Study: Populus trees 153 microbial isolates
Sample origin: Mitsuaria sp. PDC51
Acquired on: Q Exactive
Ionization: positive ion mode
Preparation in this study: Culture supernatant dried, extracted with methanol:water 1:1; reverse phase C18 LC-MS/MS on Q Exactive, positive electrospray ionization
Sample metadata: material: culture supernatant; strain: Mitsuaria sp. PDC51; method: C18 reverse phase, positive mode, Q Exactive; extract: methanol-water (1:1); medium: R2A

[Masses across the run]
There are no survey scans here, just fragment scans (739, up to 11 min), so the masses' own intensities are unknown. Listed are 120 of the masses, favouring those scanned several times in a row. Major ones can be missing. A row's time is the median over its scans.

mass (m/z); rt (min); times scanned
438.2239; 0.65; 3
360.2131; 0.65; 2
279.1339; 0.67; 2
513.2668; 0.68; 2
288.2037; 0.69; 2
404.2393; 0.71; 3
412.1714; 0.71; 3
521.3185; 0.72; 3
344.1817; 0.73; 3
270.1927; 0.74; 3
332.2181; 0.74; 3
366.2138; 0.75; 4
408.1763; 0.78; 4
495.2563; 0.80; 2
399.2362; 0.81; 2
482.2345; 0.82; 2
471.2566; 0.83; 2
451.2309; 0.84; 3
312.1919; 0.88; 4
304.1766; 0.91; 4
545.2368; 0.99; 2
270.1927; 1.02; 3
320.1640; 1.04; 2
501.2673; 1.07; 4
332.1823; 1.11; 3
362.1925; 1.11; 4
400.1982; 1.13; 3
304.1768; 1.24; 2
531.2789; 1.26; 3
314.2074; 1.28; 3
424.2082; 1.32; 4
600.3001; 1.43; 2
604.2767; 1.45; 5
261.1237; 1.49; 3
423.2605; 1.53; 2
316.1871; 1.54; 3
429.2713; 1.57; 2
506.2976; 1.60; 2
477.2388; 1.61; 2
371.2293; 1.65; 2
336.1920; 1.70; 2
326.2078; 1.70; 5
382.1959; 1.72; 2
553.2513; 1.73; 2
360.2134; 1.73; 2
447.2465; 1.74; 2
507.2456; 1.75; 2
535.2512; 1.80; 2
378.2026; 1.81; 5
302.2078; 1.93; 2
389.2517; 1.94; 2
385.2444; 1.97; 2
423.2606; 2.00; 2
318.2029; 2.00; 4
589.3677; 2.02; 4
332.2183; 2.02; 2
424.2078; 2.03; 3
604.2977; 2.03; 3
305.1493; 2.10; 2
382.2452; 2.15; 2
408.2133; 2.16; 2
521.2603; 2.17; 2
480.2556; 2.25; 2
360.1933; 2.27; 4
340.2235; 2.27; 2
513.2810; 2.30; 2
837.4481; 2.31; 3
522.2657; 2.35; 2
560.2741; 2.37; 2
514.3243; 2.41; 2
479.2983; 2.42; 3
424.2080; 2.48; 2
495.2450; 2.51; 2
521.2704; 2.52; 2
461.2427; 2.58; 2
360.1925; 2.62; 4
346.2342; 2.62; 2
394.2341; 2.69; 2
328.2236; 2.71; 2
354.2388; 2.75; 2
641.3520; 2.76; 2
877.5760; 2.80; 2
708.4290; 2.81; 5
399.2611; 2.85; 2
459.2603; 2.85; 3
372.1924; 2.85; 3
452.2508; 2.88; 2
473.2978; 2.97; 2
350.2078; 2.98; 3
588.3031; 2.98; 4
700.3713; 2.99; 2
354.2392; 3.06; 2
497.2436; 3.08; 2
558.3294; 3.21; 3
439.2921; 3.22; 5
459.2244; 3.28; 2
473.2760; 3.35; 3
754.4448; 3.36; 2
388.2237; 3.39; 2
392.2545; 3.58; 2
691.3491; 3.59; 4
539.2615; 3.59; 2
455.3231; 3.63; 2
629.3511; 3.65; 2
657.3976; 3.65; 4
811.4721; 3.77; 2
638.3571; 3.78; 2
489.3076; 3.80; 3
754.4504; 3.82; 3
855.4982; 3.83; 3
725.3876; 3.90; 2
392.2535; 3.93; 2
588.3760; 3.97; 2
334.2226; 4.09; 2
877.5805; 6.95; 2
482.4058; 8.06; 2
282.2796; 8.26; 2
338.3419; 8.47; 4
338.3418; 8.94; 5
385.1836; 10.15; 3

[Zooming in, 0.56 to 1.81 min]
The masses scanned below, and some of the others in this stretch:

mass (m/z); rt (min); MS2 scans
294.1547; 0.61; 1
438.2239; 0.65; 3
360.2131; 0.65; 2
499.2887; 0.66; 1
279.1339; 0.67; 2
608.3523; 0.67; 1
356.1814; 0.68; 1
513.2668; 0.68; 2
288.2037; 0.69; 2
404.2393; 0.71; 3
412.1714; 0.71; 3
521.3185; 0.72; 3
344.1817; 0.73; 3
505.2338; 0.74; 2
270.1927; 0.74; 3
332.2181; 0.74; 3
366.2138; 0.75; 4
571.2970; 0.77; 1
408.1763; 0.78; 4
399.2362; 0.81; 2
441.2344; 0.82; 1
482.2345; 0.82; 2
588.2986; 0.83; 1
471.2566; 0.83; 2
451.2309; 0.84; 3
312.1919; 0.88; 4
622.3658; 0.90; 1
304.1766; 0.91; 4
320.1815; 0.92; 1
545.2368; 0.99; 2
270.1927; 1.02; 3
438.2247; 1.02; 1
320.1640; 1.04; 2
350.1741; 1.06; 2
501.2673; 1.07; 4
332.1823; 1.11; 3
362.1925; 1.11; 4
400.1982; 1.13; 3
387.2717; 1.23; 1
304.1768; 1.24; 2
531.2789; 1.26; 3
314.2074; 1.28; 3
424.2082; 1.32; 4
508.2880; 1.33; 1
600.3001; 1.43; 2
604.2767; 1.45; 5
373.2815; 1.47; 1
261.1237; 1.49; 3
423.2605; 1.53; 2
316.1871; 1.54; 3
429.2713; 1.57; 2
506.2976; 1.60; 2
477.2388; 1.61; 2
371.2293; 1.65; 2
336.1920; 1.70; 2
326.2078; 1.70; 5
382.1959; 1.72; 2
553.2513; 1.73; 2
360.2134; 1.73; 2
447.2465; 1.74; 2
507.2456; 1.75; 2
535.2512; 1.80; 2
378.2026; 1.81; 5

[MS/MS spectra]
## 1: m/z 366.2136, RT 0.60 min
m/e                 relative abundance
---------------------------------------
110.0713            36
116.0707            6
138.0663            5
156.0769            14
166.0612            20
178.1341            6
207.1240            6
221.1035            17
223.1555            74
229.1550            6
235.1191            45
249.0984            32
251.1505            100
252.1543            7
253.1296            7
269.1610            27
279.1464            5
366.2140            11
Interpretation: Likely formula C17H27N5O4 ([M+H]+, ion C17H28N5O4+).
Fragment ions: 110.0713 C5H8N3+; 116.0707 C5H10NO2+; 138.0663 C6H8N3O+; 156.0769 C6H10N3O2+; 166.0612 C7H8N3O2+; 178.1341 C10H16N3+ loss of C7H12N2O4; 207.1240 C10H15N4O+ loss of C7H13NO3; 221.1035 C10H13N4O2+ loss of C7H15NO2; 223.1555 C11H19N4O+ loss of C6H9NO3; 229.1550 C11H21N2O3+ loss of C6H7N3O; 235.1191 C11H15N4O2+ loss of C6H13NO2; 249.0984 C11H13N4O3+ loss of C6H15NO; 251.1505 C12H19N4O2+ loss of C5H9NO2; 253.1296 C11H17N4O3+ loss of C6H11NO; 269.1610 C12H21N4O3+ loss of C5H7NO; 279.1464 C13H19N4O3+ loss of C4H9NO; 366.2140 precursor

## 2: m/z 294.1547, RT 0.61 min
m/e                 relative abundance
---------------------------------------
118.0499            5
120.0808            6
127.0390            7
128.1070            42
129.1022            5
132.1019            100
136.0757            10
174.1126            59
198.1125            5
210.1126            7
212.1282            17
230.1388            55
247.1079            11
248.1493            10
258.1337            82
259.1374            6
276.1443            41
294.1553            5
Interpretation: Likely formula C12H23NO7 ([M+H]+, ion C12H24NO7+). Class: Carboxylic acids and derivatives.
Fragment ions: 118.0499 C4H8NO3+ loss of C8H16O4; 127.0390 C6H7O3+; 128.1070 C7H14NO+ loss of C5H10O6; 132.1019 C6H14NO2+ loss of C6H10O5; 136.0757 C8H10NO+; 174.1126 C8H16NO3+ loss of C4H8O4; 198.1125 C10H16NO3+; 210.1126 C11H16NO3+; 212.1282 C11H18NO3+; 230.1388 C11H20NO4+ loss of CH2O2 + H2O; 248.1493 C11H22NO5+ loss of CH2O2; 258.1337 C12H20NO5+ loss of 2 H2O; 276.1443 C12H22NO6+ loss of H2O; 294.1553 precursor

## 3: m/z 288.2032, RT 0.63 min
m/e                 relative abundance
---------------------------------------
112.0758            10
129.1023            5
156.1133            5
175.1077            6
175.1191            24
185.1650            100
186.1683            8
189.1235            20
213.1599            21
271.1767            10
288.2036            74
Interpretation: Tentative composition C12H26N5O3+.
Fragment ions: 112.0758 C6H10NO+ loss of C6H16N4O2; 156.1133 C7H14N3O+ loss of C5H12N2O2; 175.1077 C7H15N2O3+ loss of C5H11N3; 175.1191 C6H15N4O2+ loss of C6H11NO; 185.1650 C10H21N2O+ loss of C2H5N3O2; 189.1235 C8H17N2O3+ loss of C4H9N3; 213.1599 C11H21N2O2+ loss of CH5N3O; 271.1767 C12H23N4O3+ loss of NH3; 288.2036 precursor

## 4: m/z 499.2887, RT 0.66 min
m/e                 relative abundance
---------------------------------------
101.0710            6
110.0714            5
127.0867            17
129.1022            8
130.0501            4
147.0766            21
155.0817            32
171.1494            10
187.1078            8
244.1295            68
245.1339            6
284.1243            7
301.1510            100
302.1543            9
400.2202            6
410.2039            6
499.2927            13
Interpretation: Likely formula C22H38N6O7 ([M+H]+, ion C22H39N6O7+). Class: Polypeptides.
Possible structures for C22H38N6O7 [M+H]+ (probability): CC(C)C(N)C(=O)NC(C(=O)NCC(=O)N1CCCC1C(=O)NC(CCC(N)=O)C(=O)O)C(C)C (in silico): 17%; not listed: 83%
Fragment ions: 101.0710 C4H9N2O+; 110.0714 C5H8N3+; 127.0867 C6H11N2O+; 130.0501 C5H8NO3+; 147.0766 C5H11N2O3+; 155.0817 C7H11N2O2+; 171.1494 C9H19N2O+; 187.1078 C8H15N2O3+; 244.1295 C10H18N3O4+; 284.1243 C12H18N3O5+; 301.1510 C12H21N4O5+ loss of C10H18N2O2; 400.2202 C17H30N5O6+ loss of C5H9NO; 410.2039 C18H28N5O6+ loss of C4H11NO; 499.2927 precursor

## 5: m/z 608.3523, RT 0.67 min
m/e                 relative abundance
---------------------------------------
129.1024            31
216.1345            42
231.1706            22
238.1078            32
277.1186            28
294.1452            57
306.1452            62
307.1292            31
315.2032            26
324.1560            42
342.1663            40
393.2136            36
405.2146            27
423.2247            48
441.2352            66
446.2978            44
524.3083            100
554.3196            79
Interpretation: Neutral losses: 3 H2O to 554.3196.

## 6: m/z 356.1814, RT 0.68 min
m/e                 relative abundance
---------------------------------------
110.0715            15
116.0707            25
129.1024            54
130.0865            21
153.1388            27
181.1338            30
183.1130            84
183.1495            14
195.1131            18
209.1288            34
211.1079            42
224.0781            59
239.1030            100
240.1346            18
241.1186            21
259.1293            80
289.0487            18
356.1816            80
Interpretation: Likely formula C16H25N3O6 ([M+H]+, ion C16H26N3O6+).
Fragment ions: 110.0715 C5H8N3+; 116.0707 C5H10NO2+; 130.0865 C6H12NO2+; 153.1388 C9H17N2+; 181.1338 C10H17N2O+ loss of C6H9NO5; 183.1130 C9H15N2O2+ loss of C7H11NO4; 183.1495 C10H19N2O+ loss of C6H7NO5; 195.1131 C10H15N2O2+ loss of C6H11NO4; 209.1288 C11H17N2O2+ loss of C5H9NO4; 211.1079 C10H15N2O3+ loss of C6H11NO3; 239.1030 C11H15N2O4+ loss of C5H11NO2; 240.1346 C11H18N3O3+ loss of C5H8O3; 241.1186 C11H17N2O4+ loss of C5H9NO2; 259.1293 C11H19N2O5+ loss of C5H7NO; 356.1816 precursor

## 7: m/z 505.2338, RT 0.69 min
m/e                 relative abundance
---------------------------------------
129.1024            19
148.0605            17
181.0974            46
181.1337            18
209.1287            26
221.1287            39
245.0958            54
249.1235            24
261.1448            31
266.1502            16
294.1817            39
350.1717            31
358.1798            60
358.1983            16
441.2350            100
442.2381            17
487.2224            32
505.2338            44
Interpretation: Likely formula C21H36N4O8S ([M+H]+, ion C21H37N4O8S+).
Fragment ions: 148.0605 C5H10NO4+; 181.0974 C9H13N2O2+; 181.1337 C10H17N2O+; 209.1287 C11H17N2O2+; 221.1287 C12H17N2O2+; 249.1235 C13H17N2O3+; 261.1448 C11H21N2O5+; 266.1502 C13H20N3O3+; 294.1817 C15H24N3O3+; 350.1717 C17H24N3O5+; 358.1798 C16H28N3O4S+ loss of C5H9NO4; 358.1983 C16H28N3O6+ loss of C5H9NO2S; 441.2350 C20H33N4O7+ loss of CH4OS; 487.2224 C21H35N4O7S+ loss of H2O; 505.2338 precursor

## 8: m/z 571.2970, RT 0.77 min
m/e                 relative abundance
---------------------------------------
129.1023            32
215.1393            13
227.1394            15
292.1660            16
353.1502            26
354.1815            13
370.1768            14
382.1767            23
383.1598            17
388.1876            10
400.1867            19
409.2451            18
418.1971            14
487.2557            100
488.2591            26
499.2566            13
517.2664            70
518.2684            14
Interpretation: Tentative composition C26H43N4O10+.
Fragment ions: 215.1393 C10H19N2O3+; 227.1394 C11H19N2O3+; 292.1660 C15H22N3O3+; 382.1767 C23H26O5+•; 388.1876 C22H28O6+•; 409.2451 C20H33N4O5+ loss of C6H10O5; 499.2566 C26H35N4O6+; 517.2664 C26H37N4O7+ loss of 3 H2O

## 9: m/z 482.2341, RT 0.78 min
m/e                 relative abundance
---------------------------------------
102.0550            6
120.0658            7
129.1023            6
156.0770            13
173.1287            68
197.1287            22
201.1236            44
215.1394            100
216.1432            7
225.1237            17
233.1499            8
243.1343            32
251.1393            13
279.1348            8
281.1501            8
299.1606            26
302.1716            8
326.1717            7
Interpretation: Tentative composition C19H36N3O11+.
Fragment ions: 102.0550 C4H8NO2+; 156.0770 C6H10N3O2+; 173.1287 C8H17N2O2+; 197.1287 C10H17N2O2+; 201.1236 C9H17N2O3+; 215.1394 C10H19N2O3+; 225.1237 C11H17N2O3+; 233.1499 C10H21N2O4+; 243.1343 C11H19N2O4+; 251.1393 C13H19N2O3+; 299.1606 C14H23N2O5+ loss of C5H13NO6; 302.1716 C13H24N3O5+ loss of C6H12O6

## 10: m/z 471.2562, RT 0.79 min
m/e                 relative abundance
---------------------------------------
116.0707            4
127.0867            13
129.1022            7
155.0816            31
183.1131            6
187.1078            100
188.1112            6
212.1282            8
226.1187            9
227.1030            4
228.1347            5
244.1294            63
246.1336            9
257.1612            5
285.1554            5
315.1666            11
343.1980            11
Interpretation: Likely formula C20H34N6O7 ([M+H]+, ion C20H35N6O7+).
Fragment ions: 116.0707 C5H10NO2+; 127.0867 C6H11N2O+; 155.0816 C7H11N2O2+; 183.1131 C9H15N2O2+; 187.1078 C8H15N2O3+; 212.1282 C11H18NO3+; 226.1187 C10H16N3O3+; 227.1030 C10H15N2O4+; 228.1347 C10H18N3O3+; 244.1294 C10H18N3O4+; 257.1612 C11H21N4O3+; 285.1554 C12H21N4O4+ loss of C8H14N2O3; 315.1666 C13H23N4O5+ loss of C7H12N2O2; 343.1980 C15H27N4O5+ loss of C5H8N2O2

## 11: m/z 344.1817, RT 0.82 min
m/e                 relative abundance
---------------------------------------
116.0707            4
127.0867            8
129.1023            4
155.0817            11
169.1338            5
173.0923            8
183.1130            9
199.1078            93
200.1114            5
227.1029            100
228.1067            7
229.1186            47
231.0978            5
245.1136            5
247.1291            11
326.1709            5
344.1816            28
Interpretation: Tentatively Pro-Glu-Val, CC(C)C(NC(=O)C(CCC(=O)O)NC(=O)C1CCCN1)C(=O)O or a related isomer (C15H25N3O6, [M+H]+). Class: Carboxylic acids and derivatives.
Fragment ions: 116.0707 C5H10NO2+; 127.0867 C6H11N2O+; 155.0817 C7H11N2O2+ loss of C8H15NO4; 169.1338 C9H17N2O+ loss of C6H9NO5; 173.0923 C7H13N2O3+ loss of C8H13NO3; 183.1130 C9H15N2O2+ loss of C6H11NO4; 199.1078 C9H15N2O3+ loss of C6H11NO3; 227.1029 C10H15N2O4+ loss of C5H11NO2; 229.1186 C10H17N2O4+ loss of C5H9NO2; 231.0978 C9H15N2O5+ loss of C6H11NO; 245.1136 C10H17N2O5+ loss of C5H9NO; 247.1291 C10H19N2O5+ loss of C5H7NO; 326.1709 C15H24N3O5+ loss of H2O; 344.1816 precursor

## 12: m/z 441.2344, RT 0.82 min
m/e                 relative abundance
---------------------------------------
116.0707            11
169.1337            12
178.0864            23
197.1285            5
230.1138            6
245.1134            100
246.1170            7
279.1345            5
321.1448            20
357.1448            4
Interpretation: Likely formula C20H32N4O7 ([M+H]+, ion C20H33N4O7+). Class: Polypeptides.
Possible structures for C20H32N4O7 [M+H]+ (probability): CC(C)C(NC(=O)C1CCCN1)C(=O)N1CCCC1C(=O)NC(CCC(=O)O)C(=O)O (in silico): 14%; not listed: 86%
Fragment ions: 116.0707 C5H10NO2+; 169.1337 C9H17N2O+; 178.0864 C10H12NO2+; 197.1285 C10H17N2O2+; 230.1138 C9H16N3O4+; 245.1134 C10H17N2O5+ loss of C10H16N2O2; 279.1345 C14H19N2O4+ loss of C6H14N2O3; 321.1448 C16H21N2O5+ loss of C4H12N2O2

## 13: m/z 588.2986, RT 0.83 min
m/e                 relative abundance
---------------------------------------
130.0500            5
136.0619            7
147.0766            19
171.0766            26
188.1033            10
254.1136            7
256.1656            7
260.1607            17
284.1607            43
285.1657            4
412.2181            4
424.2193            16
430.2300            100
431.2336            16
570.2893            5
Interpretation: Likely formula C24H41N7O10 ([M+H]+, ion C24H42N7O10+). Class: Carboxylic acids and derivatives.
Fragment ions: 130.0500 C5H8NO3+; 136.0619 C5H6N5+; 147.0766 C5H11N2O3+; 171.0766 C7H11N2O3+; 188.1033 C7H14N3O3+; 254.1136 C11H16N3O4+; 256.1656 C12H22N3O3+; 260.1607 C11H22N3O4+; 284.1607 C13H22N3O4+; 430.2300 C18H32N5O7+ loss of C6H10N2O3; 570.2893 C24H40N7O9+ loss of H2O

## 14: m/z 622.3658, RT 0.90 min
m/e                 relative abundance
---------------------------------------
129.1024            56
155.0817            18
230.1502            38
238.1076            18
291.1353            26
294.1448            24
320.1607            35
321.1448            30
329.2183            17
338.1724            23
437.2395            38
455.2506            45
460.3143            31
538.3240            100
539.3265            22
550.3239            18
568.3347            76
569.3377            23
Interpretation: Ranked ion formulas (unconfirmed): C27H52N5O11+, score 0.23. Neutral losses: 3 H2O to 568.3347, C6H10O5 to 460.3143. Low-mass fragments fit 155.0817 C7H11N2O2+.

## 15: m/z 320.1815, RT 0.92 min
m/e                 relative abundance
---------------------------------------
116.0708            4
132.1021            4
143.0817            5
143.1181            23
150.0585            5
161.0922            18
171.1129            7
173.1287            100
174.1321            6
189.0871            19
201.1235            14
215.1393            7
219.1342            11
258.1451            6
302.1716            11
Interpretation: Likely formula C13H25N3O6 ([M+H]+, ion C13H26N3O6+).
Fragment ions: 116.0708 C5H10NO2+; 132.1021 C6H14NO2+ loss of C7H12N2O4; 143.0817 C6H11N2O2+ loss of C7H15NO4; 143.1181 C7H15N2O+ loss of C6H11NO5; 161.0922 C6H13N2O3+ loss of C7H13NO3; 171.1129 C8H15N2O2+ loss of C5H11NO4; 173.1287 C8H17N2O2+ loss of C5H9NO4; 189.0871 C7H13N2O4+ loss of C6H13NO2; 201.1235 C9H17N2O3+ loss of C4H9NO3; 215.1393 C10H19N2O3+ loss of C3H7NO3; 219.1342 C9H19N2O4+ loss of C4H7NO2; 258.1451 C11H20N3O4+ loss of C2H6O2; 302.1716 C13H24N3O5+ loss of H2O

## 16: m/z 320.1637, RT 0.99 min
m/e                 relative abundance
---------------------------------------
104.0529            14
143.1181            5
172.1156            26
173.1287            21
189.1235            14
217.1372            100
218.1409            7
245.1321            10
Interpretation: Likely formula C13H25N3O4S ([M+H]+, ion C13H26N3O4S+). Class: Carboxylic acids and derivatives.
Possible structures for C13H25N3O4S [M+H]+ (probability): Met-Leu-Gly, CSCCC(N)C(=O)NC(CC(C)C)C(=O)NCC(=O)O: 11%; Met-Ile-Gly, CCC(C)C(NC(=O)C(N)CCSC)C(=O)NCC(=O)O: 8%; not listed: 81%
Fragment ions: 104.0529 C4H10NS+; 143.1181 C7H15N2O+ loss of C6H11NO3S; 172.1156 C9H18NS+ loss of C4H8N2O4; 173.1287 C8H17N2O2+ loss of C5H9NO2S; 189.1235 C8H17N2O3+ loss of C5H9NOS; 217.1372 C10H21N2OS+ loss of C3H5NO3; 245.1321 C11H21N2O2S+ loss of C2H5NO2

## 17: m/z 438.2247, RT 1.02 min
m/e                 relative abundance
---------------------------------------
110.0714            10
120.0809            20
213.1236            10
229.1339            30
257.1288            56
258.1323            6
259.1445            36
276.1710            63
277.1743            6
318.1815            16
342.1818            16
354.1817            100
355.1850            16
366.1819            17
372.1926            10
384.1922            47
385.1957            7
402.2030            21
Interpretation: Likely formula C21H31N3O7 ([M+H]+, ion C21H32N3O7+).
Fragment ions: 110.0714 C5H8N3+; 213.1236 C10H17N2O3+; 229.1339 C14H17N2O+; 257.1288 C15H17N2O2+ loss of C6H15NO5; 259.1445 C15H19N2O2+ loss of C6H13NO5; 276.1710 C15H22N3O2+ loss of C6H10O5; 318.1815 C17H24N3O3+ loss of C4H8O4; 342.1818 C19H24N3O3+; 354.1817 C20H24N3O3+; 366.1819 C21H24N3O3+; 372.1926 C20H26N3O4+; 384.1922 C21H26N3O4+ loss of 3 H2O; 402.2030 C21H28N3O5+ loss of 2 H2O

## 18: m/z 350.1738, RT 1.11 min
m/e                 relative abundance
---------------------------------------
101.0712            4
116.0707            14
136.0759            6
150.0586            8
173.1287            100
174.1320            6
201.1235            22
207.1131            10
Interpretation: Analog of Leu-met (CSCCC(NC(=O)C(N)CC(C)C)C(=O)O); mass difference +87.0320, +C3H5NO2. So [M+H]+ of C14H27N3O5S. Treat the relationship as a lead only.
Fragment ions: 116.0707 C5H10NO2+; 136.0759 C8H10NO+; 150.0586 C5H12NO2S+; 173.1287 C8H17N2O2+ loss of C6H11NO3S; 207.1131 C11H15N2O2+

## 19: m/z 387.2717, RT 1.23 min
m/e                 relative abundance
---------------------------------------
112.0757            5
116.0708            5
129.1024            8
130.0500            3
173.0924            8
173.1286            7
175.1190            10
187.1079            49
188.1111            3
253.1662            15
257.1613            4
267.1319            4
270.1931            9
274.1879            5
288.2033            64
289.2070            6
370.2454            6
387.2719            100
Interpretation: Likely formula C17H34N6O4 ([M+H]+, ion C17H35N6O4+). Class: Polypeptides.
Fragment ions: 112.0757 C6H10NO+; 116.0708 C5H10NO2+; 130.0500 C5H8NO3+; 173.0924 C7H13N2O3+; 173.1286 C8H17N2O2+; 175.1190 C6H15N4O2+; 187.1079 C8H15N2O3+; 253.1662 C12H21N4O2+ loss of C5H14N2O2; 257.1613 C11H21N4O3+ loss of C6H14N2O; 270.1931 C12H24N5O2+ loss of C5H11NO2; 274.1879 C11H24N5O3+ loss of C6H11NO; 288.2033 C12H26N5O3+ loss of C5H9NO; 370.2454 C17H32N5O4+ loss of NH3; 387.2719 precursor

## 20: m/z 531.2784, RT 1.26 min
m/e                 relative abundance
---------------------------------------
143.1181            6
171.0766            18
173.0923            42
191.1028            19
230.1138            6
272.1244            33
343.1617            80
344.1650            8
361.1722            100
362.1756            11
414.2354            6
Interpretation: Likely formula C22H38N6O9 ([M+H]+, ion C22H39N6O9+).
Fragment ions: 143.1181 C7H15N2O+; 171.0766 C7H11N2O3+; 173.0923 C7H13N2O3+; 191.1028 C7H15N2O4+; 230.1138 C9H16N3O4+; 272.1244 C11H18N3O5+; 343.1617 C14H23N4O6+ loss of C8H16N2O3; 361.1722 C14H25N4O7+ loss of C8H14N2O2; 414.2354 C18H32N5O6+ loss of C4H7NO3

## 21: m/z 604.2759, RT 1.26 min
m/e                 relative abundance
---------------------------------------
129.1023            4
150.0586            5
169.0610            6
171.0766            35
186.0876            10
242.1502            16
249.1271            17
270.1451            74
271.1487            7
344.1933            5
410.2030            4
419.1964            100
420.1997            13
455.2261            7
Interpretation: Likely formula C24H41N7O9S ([M+H]+, ion C24H42N7O9S+). Class: Carboxylic acids and derivatives.
Possible structures for C24H41N7O9S [M+H]+ (probability): CSCCC(NC(=O)C(NC(=O)CNC(=O)C1CC(O)CN1C(=O)C(CCC(N)=O)NC(=O)CN)C(C)C)C(=O)O (in silico): 19%; not listed: 81%
Fragment ions: 150.0586 C5H12NO2S+; 169.0610 C7H9N2O3+; 171.0766 C7H11N2O3+; 186.0876 C7H12N3O3+; 242.1502 C11H20N3O3+; 270.1451 C12H20N3O4+; 344.1933 C14H26N5O5+; 410.2030 C18H28N5O6+ loss of C6H14N2O3S; 419.1964 C17H31N4O6S+ loss of C7H11N3O3; 455.2261 C19H31N6O7+ loss of C5H11NO2S

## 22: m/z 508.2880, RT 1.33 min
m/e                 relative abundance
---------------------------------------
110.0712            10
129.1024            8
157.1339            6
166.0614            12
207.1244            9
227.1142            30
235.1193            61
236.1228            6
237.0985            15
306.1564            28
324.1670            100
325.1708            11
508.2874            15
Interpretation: Likely formula C23H37N7O6 ([M+H]+, ion C23H38N7O6+). Class: Polypeptides.
Possible structures for C23H37N7O6 [M+H]+ (probability): CC(C)CC(NC(=O)C(C)N)C(=O)N1CCCC1C(=O)NC(Cc1c[nH]cn1)C(=O)NC(C)C(=O)O: 18%; CCC(C)C(NC(=O)C(C)N)C(=O)N1CCCC1C(=O)NC(Cc1cnc[nH]1)C(=O)NC(C)C(=O)O (in silico): 3%; not listed: 79%
Fragment ions: 110.0712 C5H8N3+; 157.1339 C8H17N2O+; 166.0614 C7H8N3O2+; 207.1244 C10H15N4O+; 227.1142 C9H15N4O3+; 235.1193 C11H15N4O2+; 237.0985 C10H13N4O3+; 306.1564 C14H20N5O3+; 324.1670 C14H22N5O4+ loss of C9H16N2O2; 508.2874 precursor

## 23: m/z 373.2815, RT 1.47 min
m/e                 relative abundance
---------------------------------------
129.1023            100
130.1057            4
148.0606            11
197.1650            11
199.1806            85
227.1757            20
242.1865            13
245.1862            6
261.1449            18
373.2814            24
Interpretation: Composition C18H37N4O4+; not identified further.
Fragment ions: 148.0606 C5H10NO4+; 197.1650 C11H21N2O+ loss of C7H16N2O3; 199.1806 C11H23N2O+ loss of C7H14N2O3; 227.1757 C12H23N2O2+ loss of C6H14N2O2; 242.1865 C12H24N3O2+ loss of C6H13NO2; 245.1862 C12H25N2O3+ loss of C6H12N2O; 373.2814 precursor

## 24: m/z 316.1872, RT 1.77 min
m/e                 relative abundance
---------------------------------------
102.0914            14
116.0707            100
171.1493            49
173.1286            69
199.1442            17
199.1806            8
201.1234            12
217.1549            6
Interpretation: Tentatively Ile-Ser-Pro, CCC(C)C(N)C(=O)NC(CO)C(=O)N1CCCC1C(=O)O or a related isomer (C14H25N3O5, [M+H]+). Class: Carboxylic acids and derivatives.
Fragment ions: 102.0914 C5H12NO+; 116.0707 C5H10NO2+; 171.1493 C9H19N2O+ loss of C5H7NO4; 173.1286 C8H17N2O2+ loss of C6H9NO3; 199.1442 C10H19N2O2+ loss of C4H7NO3; 199.1806 C11H23N2O+ loss of C3H3NO4; 201.1234 C9H17N2O3+ loss of C5H9NO2; 217.1549 C10H21N2O3+ loss of C4H5NO2

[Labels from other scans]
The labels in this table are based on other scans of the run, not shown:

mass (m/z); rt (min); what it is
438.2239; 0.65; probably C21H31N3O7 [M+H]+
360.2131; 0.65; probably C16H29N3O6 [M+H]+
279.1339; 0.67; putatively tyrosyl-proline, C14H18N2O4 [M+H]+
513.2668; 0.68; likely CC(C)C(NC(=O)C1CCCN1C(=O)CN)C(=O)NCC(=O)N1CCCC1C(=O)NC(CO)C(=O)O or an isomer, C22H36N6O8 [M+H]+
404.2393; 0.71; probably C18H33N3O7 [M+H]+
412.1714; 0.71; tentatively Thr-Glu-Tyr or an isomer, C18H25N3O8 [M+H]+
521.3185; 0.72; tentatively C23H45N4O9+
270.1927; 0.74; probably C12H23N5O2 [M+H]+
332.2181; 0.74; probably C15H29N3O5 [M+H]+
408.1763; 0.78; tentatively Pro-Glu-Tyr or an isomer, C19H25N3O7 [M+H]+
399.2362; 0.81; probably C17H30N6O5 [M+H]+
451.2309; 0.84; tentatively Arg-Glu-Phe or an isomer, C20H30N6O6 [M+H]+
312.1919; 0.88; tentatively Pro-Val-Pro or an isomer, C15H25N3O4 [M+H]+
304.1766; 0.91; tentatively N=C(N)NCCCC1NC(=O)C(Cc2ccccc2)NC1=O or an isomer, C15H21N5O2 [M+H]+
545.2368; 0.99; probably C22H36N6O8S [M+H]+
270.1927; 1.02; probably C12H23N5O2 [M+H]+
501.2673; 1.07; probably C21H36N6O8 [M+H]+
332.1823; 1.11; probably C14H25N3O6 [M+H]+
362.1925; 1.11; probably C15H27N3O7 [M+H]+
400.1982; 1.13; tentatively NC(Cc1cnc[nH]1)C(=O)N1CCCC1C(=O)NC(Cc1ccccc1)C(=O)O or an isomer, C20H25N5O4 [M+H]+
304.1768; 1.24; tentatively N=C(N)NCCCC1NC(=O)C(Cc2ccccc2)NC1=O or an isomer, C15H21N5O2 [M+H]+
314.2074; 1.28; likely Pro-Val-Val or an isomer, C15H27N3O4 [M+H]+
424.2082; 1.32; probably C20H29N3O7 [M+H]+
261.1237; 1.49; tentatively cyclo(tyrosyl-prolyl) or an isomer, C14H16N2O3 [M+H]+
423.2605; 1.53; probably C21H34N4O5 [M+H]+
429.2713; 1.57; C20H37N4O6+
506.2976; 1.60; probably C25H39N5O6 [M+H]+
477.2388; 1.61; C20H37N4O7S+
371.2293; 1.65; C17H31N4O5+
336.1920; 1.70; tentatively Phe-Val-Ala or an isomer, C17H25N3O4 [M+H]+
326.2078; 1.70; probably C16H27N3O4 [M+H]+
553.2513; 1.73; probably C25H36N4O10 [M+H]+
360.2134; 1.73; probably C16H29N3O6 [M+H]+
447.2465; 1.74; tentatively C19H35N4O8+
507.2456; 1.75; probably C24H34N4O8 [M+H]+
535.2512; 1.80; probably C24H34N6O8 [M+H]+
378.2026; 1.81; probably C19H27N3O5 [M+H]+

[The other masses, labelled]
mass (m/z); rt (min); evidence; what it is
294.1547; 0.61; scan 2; probably C12H23NO7 [M+H]+
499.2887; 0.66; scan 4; probably C22H38N6O7 [M+H]+
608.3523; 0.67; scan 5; unknown
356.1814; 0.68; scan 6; probably C16H25N3O6 [M+H]+
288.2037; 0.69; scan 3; tentatively C12H26N5O3+
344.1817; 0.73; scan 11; tentatively Pro-Glu-Val or an isomer, C15H25N3O6 [M+H]+
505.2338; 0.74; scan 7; probably C21H36N4O8S [M+H]+
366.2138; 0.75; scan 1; probably C17H27N5O4 [M+H]+
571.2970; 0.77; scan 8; tentatively C26H43N4O10+
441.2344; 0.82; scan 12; probably C20H32N4O7 [M+H]+
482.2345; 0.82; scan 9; tentatively C19H36N3O11+
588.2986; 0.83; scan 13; probably C24H41N7O10 [M+H]+
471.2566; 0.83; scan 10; probably C20H34N6O7 [M+H]+
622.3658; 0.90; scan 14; unknown
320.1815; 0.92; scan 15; probably C13H25N3O6 [M+H]+
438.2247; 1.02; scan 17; probably C21H31N3O7 [M+H]+
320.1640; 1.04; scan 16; probably C13H25N3O4S [M+H]+
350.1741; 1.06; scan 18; probably C14H27N3O5S [M+H]+
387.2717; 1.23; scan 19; probably C17H34N6O4 [M+H]+
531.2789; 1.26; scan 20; probably C22H38N6O9 [M+H]+
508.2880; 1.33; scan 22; probably C23H37N7O6 [M+H]+
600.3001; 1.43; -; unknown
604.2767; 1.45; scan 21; probably C24H41N7O9S [M+H]+
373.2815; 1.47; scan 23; C18H37N4O4+
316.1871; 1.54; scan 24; tentatively Ile-Ser-Pro or an isomer, C14H25N3O5 [M+H]+
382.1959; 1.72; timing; probably [M+Na]+ of the molecule that gives 360.2134 (C16H29N3O6)

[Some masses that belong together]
- At 1.73 min, 2 masses probably come from one molecule, C16H29N3O6: 360.2134 [M+H]+ and 382.1959 [M+Na]+.